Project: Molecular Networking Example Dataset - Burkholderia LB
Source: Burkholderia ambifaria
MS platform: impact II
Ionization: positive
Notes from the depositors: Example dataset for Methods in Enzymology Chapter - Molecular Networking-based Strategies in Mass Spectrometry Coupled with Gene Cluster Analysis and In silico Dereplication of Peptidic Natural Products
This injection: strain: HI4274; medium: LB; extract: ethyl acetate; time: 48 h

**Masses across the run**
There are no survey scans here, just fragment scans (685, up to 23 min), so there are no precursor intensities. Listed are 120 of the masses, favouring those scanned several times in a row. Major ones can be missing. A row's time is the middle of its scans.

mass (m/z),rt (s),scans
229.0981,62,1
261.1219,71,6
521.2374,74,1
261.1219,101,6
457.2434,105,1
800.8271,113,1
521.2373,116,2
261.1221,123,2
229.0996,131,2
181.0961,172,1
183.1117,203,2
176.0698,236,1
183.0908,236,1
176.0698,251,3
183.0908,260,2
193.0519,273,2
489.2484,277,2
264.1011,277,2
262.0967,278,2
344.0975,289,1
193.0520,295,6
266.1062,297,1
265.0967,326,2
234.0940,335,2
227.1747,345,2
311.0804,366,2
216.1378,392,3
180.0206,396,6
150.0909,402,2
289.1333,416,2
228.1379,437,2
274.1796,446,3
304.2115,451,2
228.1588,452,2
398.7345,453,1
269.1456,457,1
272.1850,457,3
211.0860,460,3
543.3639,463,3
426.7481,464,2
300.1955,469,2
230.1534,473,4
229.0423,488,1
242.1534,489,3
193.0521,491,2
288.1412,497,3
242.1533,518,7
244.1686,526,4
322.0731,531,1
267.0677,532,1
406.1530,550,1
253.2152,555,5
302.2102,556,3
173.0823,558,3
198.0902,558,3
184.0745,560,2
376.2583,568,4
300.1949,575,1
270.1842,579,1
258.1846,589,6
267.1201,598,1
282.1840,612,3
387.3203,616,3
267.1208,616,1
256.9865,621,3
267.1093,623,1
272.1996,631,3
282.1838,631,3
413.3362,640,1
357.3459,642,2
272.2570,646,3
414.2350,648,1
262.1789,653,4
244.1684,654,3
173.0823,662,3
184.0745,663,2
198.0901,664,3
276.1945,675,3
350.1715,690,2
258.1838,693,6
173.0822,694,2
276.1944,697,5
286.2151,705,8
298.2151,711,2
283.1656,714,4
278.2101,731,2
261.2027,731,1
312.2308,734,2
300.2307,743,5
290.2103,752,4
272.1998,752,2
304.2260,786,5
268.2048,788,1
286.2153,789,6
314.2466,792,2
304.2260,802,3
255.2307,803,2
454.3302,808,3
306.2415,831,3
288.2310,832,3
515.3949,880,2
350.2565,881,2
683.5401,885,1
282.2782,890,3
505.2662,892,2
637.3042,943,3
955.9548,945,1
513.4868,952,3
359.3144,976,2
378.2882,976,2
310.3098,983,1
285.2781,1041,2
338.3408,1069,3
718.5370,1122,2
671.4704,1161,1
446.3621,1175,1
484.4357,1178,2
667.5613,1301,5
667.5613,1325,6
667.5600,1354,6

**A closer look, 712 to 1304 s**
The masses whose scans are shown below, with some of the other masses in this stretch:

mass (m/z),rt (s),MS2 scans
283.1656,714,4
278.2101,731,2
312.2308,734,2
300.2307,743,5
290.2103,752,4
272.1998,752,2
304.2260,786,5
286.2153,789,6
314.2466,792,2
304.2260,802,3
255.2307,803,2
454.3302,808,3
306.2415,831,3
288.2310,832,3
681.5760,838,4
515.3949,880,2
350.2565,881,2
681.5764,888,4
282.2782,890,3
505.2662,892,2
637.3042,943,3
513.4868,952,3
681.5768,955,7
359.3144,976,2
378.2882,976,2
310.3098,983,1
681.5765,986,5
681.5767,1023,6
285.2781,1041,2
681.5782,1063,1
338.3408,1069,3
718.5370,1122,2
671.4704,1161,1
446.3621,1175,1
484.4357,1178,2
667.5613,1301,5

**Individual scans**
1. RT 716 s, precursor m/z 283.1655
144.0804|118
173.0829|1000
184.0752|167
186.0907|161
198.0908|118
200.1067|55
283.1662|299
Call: Ranked ion formulas (unconfirmed): C14H23N2O4+ 0.16. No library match.

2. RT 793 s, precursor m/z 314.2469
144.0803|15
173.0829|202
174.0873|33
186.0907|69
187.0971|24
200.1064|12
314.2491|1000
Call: Tentatively 3-methyl-2-undecyl-1H-quinolin-4-one, CCCCCCCCCCCc1[nH]c2ccccc2c(=O)c1C or a related isomer (C21H31NO, [M+H]+). Class: Quinolines and derivatives.
Peaks:
144.0803 = C10H10N+
186.0907 = C12H12NO+
200.1064 = C13H14NO+
314.2491 = C21H32NO+ (precursor)

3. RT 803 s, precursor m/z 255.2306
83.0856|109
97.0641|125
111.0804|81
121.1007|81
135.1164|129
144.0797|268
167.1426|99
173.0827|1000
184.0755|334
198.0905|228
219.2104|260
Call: Mass differences fit 2 H2O to 219.2104. Low-mass fragments fit 83.0856 C6H11+. Formula: undetermined. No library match.

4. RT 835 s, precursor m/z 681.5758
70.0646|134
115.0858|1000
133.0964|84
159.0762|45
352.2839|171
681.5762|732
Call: Tentatively CCCCCCCCCCCCCC(CC(=O)NC(CCCN)C(=O)O)OC(=O)CC(O)CCCCCCCC1CC1CCCCCC or a related isomer (C40H76N2O6, [M+H]+). Class: Carboxylic acids and derivatives.
Peaks:
70.0646 = C4H8N+
115.0858 = C5H11N2O+
133.0964 = C5H13N2O2+
159.0762 = C6H11N2O3+
352.2839 = C21H38NO3+
681.5762 = C40H77N2O6+ (precursor)

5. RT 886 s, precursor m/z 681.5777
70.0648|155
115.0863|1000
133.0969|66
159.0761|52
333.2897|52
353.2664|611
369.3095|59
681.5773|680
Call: Tentatively CCCCCCCCCCCCCC(CC(=O)NC(CCCN)C(=O)O)OC(=O)C(O)CCCCCCCCC1CC1CCCCCC or a related isomer (C40H76N2O6, [M+H]+).
Chance of each structure for C40H76N2O6 [M+H]+:
0.32 CCCCCCCCCCCCCC(CC(=O)NC(CCCN)C(=O)O)OC(=O)C(O)CCCCCCCCC1CC1CCCCCC
0.32 CCCCCCCCCCCCCC(CC(=O)NC(CCCN)C(=O)O)OC(=O)CC(O)CCCCCCCC1CC1CCCCCC
0.36 none of these
Peaks:
70.0648 = C4H8N+
115.0863 = C5H11N2O+
133.0969 = C5H13N2O2+
159.0761 = C6H11N2O3+
333.2897 = C21H37N2O+
369.3095 = C21H41N2O3+
681.5773 = C40H77N2O6+ (precursor)

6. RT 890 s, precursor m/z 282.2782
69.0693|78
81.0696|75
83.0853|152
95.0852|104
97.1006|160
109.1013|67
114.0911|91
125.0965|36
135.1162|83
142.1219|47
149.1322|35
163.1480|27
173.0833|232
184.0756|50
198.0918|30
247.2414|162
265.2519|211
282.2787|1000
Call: The ion is C18H36NO+.
Peaks:
69.0693 = C5H9+
81.0696 = C6H9+
83.0853 = C6H11+
95.0852 = C7H11+
97.1006 = C7H13+
109.1013 = C8H13+
114.0911 = C6H12NO+
125.0965 = C8H13O+
135.1162 = C10H15+
142.1219 = C8H16NO+
149.1322 = C11H17+
247.2414 = C18H31+
265.2519 = C18H33O+
282.2787 = C18H36NO+ (precursor)

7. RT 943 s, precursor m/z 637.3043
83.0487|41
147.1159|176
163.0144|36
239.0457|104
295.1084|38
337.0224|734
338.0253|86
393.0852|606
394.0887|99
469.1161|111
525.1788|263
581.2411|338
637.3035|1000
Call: Tentatively CC(C)(C)c1ccc(OP2(=O)OCC3(CO2)COP(=O)(Oc2ccc(C(C)(C)C)cc2C(C)(C)C)OC3)c(C(C)(C)C)c1 (C33H50O8P2, [M+H]+). This scan alone may not settle the call.
Chance of each structure for C33H50O8P2 [M+H]+:
0.60 CC(C)(C)c1ccc(OP2(=O)OCC3(CO2)COP(=O)(Oc2ccc(C(C)(C)C)cc2C(C)(C)C)OC3)c(C(C)(C)C)c1
0.40 none of these
Peaks:
83.0487 = C5H7O+
147.1159 = C11H15+
163.0144 = C5H8O4P+
393.0852 = C15H23O8P2+
469.1161 = C21H27O8P2+
525.1788 = C25H35O8P2+
581.2411 = C29H43O8P2+
637.3035 = C33H51O8P2+ (precursor)

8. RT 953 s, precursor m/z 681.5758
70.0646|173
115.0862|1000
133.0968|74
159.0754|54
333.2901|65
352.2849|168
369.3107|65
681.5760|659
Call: Tentatively CCCCCCCCCCCCCC(CC(=O)NC(CCCN)C(=O)O)OC(=O)CC(O)CCCCCCCC1CC1CCCCCC or a related isomer (C40H76N2O6, [M+H]+). Class: Carboxylic acids and derivatives.
Peaks:
70.0646 = C4H8N+
115.0862 = C5H11N2O+
133.0968 = C5H13N2O2+
159.0754 = C6H11N2O3+
333.2901 = C21H37N2O+
352.2849 = C21H38NO3+
681.5760 = C40H77N2O6+ (precursor)

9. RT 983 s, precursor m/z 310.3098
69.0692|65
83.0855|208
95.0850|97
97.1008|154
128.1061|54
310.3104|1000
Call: C20H40NO+; most likely C20H39NO as [M+H]+. No structure assigned.
Peaks:
69.0692 = C5H9+
83.0855 = C6H11+
95.0850 = C7H11+
97.1008 = C7H13+
128.1061 = C7H14NO+
310.3104 = C20H40NO+ (precursor)

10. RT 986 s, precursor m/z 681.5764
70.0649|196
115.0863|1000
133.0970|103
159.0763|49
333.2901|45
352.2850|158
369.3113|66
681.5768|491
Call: Tentatively CCCCCCCCCCCCCC(CC(=O)NC(CCCN)C(=O)O)OC(=O)CC(O)CCCCCCCC1CC1CCCCCC or a related isomer (C40H76N2O6, [M+H]+). Class: Carboxylic acids and derivatives.
Peaks:
70.0649 = C4H8N+
115.0863 = C5H11N2O+
133.0970 = C5H13N2O2+
159.0763 = C6H11N2O3+
333.2901 = C21H37N2O+
352.2850 = C21H38NO3+
681.5768 = C40H77N2O6+ (precursor)

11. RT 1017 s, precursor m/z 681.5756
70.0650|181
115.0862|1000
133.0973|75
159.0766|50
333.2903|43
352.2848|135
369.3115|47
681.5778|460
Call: Tentatively CCCCCCCCCCCCCC(CC(=O)NC(CCCN)C(=O)O)OC(=O)CC(O)CCCCCCCC1CC1CCCCCC or a related isomer (C40H76N2O6, [M+H]+). Class: Carboxylic acids and derivatives.
Peaks:
70.0650 = C4H8N+
115.0862 = C5H11N2O+
133.0973 = C5H13N2O2+
159.0766 = C6H11N2O3+
333.2903 = C21H37N2O+
352.2848 = C21H38NO3+
681.5778 = C40H77N2O6+ (precursor)

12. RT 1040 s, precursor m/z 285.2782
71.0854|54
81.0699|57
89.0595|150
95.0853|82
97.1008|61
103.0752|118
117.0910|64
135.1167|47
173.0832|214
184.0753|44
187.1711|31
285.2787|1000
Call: The ion is C18H37O2+. Class: Fatty Acyls.
Peaks:
71.0854 = C5H11+
81.0699 = C6H9+
95.0853 = C7H11+
97.1008 = C7H13+
103.0752 = C5H11O2+
117.0910 = C6H13O2+
135.1167 = C10H15+
285.2787 = C18H37O2+ (precursor)

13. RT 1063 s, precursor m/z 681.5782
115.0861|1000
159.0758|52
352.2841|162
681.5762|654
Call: Tentatively CCCCCCCCCCCCCC(CC(=O)NC(CCCN)C(=O)O)OC(=O)CC(O)CCCCCCCC1CC1CCCCCC or a related isomer (C40H76N2O6, [M+H]+). Class: Carboxylic acids and derivatives.
Peaks:
115.0861 = C5H11N2O+
159.0758 = C6H11N2O3+
352.2841 = C21H38NO3+
681.5762 = C40H77N2O6+ (precursor)

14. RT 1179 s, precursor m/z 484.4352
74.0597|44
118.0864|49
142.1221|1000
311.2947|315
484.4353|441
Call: Tentative composition C29H58NO4+. Class: Fatty Acyls.
Peaks:
74.0597 = C3H8NO+
118.0864 = C5H12NO2+
142.1221 = C8H16NO+
311.2947 = C20H39O2+
484.4353 = C29H58NO4+ (precursor)

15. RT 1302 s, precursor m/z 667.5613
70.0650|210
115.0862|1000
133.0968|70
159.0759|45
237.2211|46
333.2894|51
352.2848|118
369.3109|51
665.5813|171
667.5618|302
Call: C39H75N2O6+; most likely C39H74N2O6 as [M+H]+. No structure assigned. Class: Carboxylic acids and derivatives.
Chance of each structure for C39H74N2O6 [M+H]+:
0.11 CCCCCCC=CCCCCCCCC(O)CC(=O)OC(CCCCCCCCCCCCC)CC(=O)NC(CCCN)C(=O)O (in silico)
0.89 none of these
Peaks:
70.0650 = C4H8N+
115.0862 = C5H11N2O+
133.0968 = C5H13N2O2+
159.0759 = C6H11N2O3+
237.2211 = C16H29O+
333.2894 = C21H37N2O+
352.2848 = C21H38NO3+
369.3109 = C21H41N2O3+
667.5618 = C39H75N2O6+ (precursor)

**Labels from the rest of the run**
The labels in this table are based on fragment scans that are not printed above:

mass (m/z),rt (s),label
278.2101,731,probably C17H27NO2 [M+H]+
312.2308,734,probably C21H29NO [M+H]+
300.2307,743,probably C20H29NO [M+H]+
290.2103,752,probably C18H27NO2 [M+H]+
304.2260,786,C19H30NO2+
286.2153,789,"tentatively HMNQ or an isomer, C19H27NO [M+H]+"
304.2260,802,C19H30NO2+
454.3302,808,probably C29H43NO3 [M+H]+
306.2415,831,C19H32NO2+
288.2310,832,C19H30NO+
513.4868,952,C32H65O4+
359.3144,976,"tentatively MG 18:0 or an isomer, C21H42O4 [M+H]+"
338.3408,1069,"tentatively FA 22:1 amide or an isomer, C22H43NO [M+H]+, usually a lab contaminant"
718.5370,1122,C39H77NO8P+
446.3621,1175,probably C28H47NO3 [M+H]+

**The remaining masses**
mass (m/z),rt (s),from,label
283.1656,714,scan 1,not assigned
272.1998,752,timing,probably [M+H-H2O]+ of the molecule that gives 290.2103 (C18H27NO2)
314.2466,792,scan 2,"tentatively 3-methyl-2-undecyl-1H-quinolin-4-one or an isomer, C21H31NO [M+H]+"
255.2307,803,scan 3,not assigned
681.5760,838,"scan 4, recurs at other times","tentatively CCCCCCCCCCCCCC(CC(=O)NC(CCCN)C(=O)O)OC(=O)CC(O)CCCCCCCC1CC1CCCCCC or an isomer, C40H76N2O6 [M+H]+ (perhaps background, or a peak's tail)"
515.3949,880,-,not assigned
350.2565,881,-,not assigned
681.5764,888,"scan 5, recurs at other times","tentatively CCCCCCCCCCCCCC(CC(=O)NC(CCCN)C(=O)O)OC(=O)C(O)CCCCCCCCC1CC1CCCCCC or an isomer, C40H76N2O6 [M+H]+ (perhaps background, or a peak's tail)"
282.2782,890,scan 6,C18H36NO+
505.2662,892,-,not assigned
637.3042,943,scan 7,"tentatively CC(C)(C)c1ccc(OP2(=O)OCC3(CO2)COP(=O)(Oc2ccc(C(C)(C)C)cc2C(C)(C)C)OC3)c(C(C)(C)C)c1, C33H50O8P2 [M+H]+, usually a lab contaminant"
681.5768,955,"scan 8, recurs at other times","tentatively CCCCCCCCCCCCCC(CC(=O)NC(CCCN)C(=O)O)OC(=O)CC(O)CCCCCCCC1CC1CCCCCC or an isomer, C40H76N2O6 [M+H]+ (perhaps background, or a peak's tail)"
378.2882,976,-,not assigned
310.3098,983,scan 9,probably C20H39NO [M+H]+
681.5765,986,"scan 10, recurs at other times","tentatively CCCCCCCCCCCCCC(CC(=O)NC(CCCN)C(=O)O)OC(=O)CC(O)CCCCCCCC1CC1CCCCCC or an isomer, C40H76N2O6 [M+H]+ (perhaps background, or a peak's tail)"
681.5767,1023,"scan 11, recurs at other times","tentatively CCCCCCCCCCCCCC(CC(=O)NC(CCCN)C(=O)O)OC(=O)CC(O)CCCCCCCC1CC1CCCCCC or an isomer, C40H76N2O6 [M+H]+ (perhaps background, or a peak's tail)"
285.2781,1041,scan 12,C18H37O2+
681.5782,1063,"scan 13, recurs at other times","tentatively CCCCCCCCCCCCCC(CC(=O)NC(CCCN)C(=O)O)OC(=O)CC(O)CCCCCCCC1CC1CCCCCC or an isomer, C40H76N2O6 [M+H]+ (perhaps background, or a peak's tail)"
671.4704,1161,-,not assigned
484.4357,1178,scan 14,tentatively C29H58NO4+
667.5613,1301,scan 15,probably C39H74N2O6 [M+H]+

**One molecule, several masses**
- At 752 s, 2 masses probably come from one molecule, C18H27NO2: 290.2103 [M+H]+ and 272.1998 [M+H-H2O]+.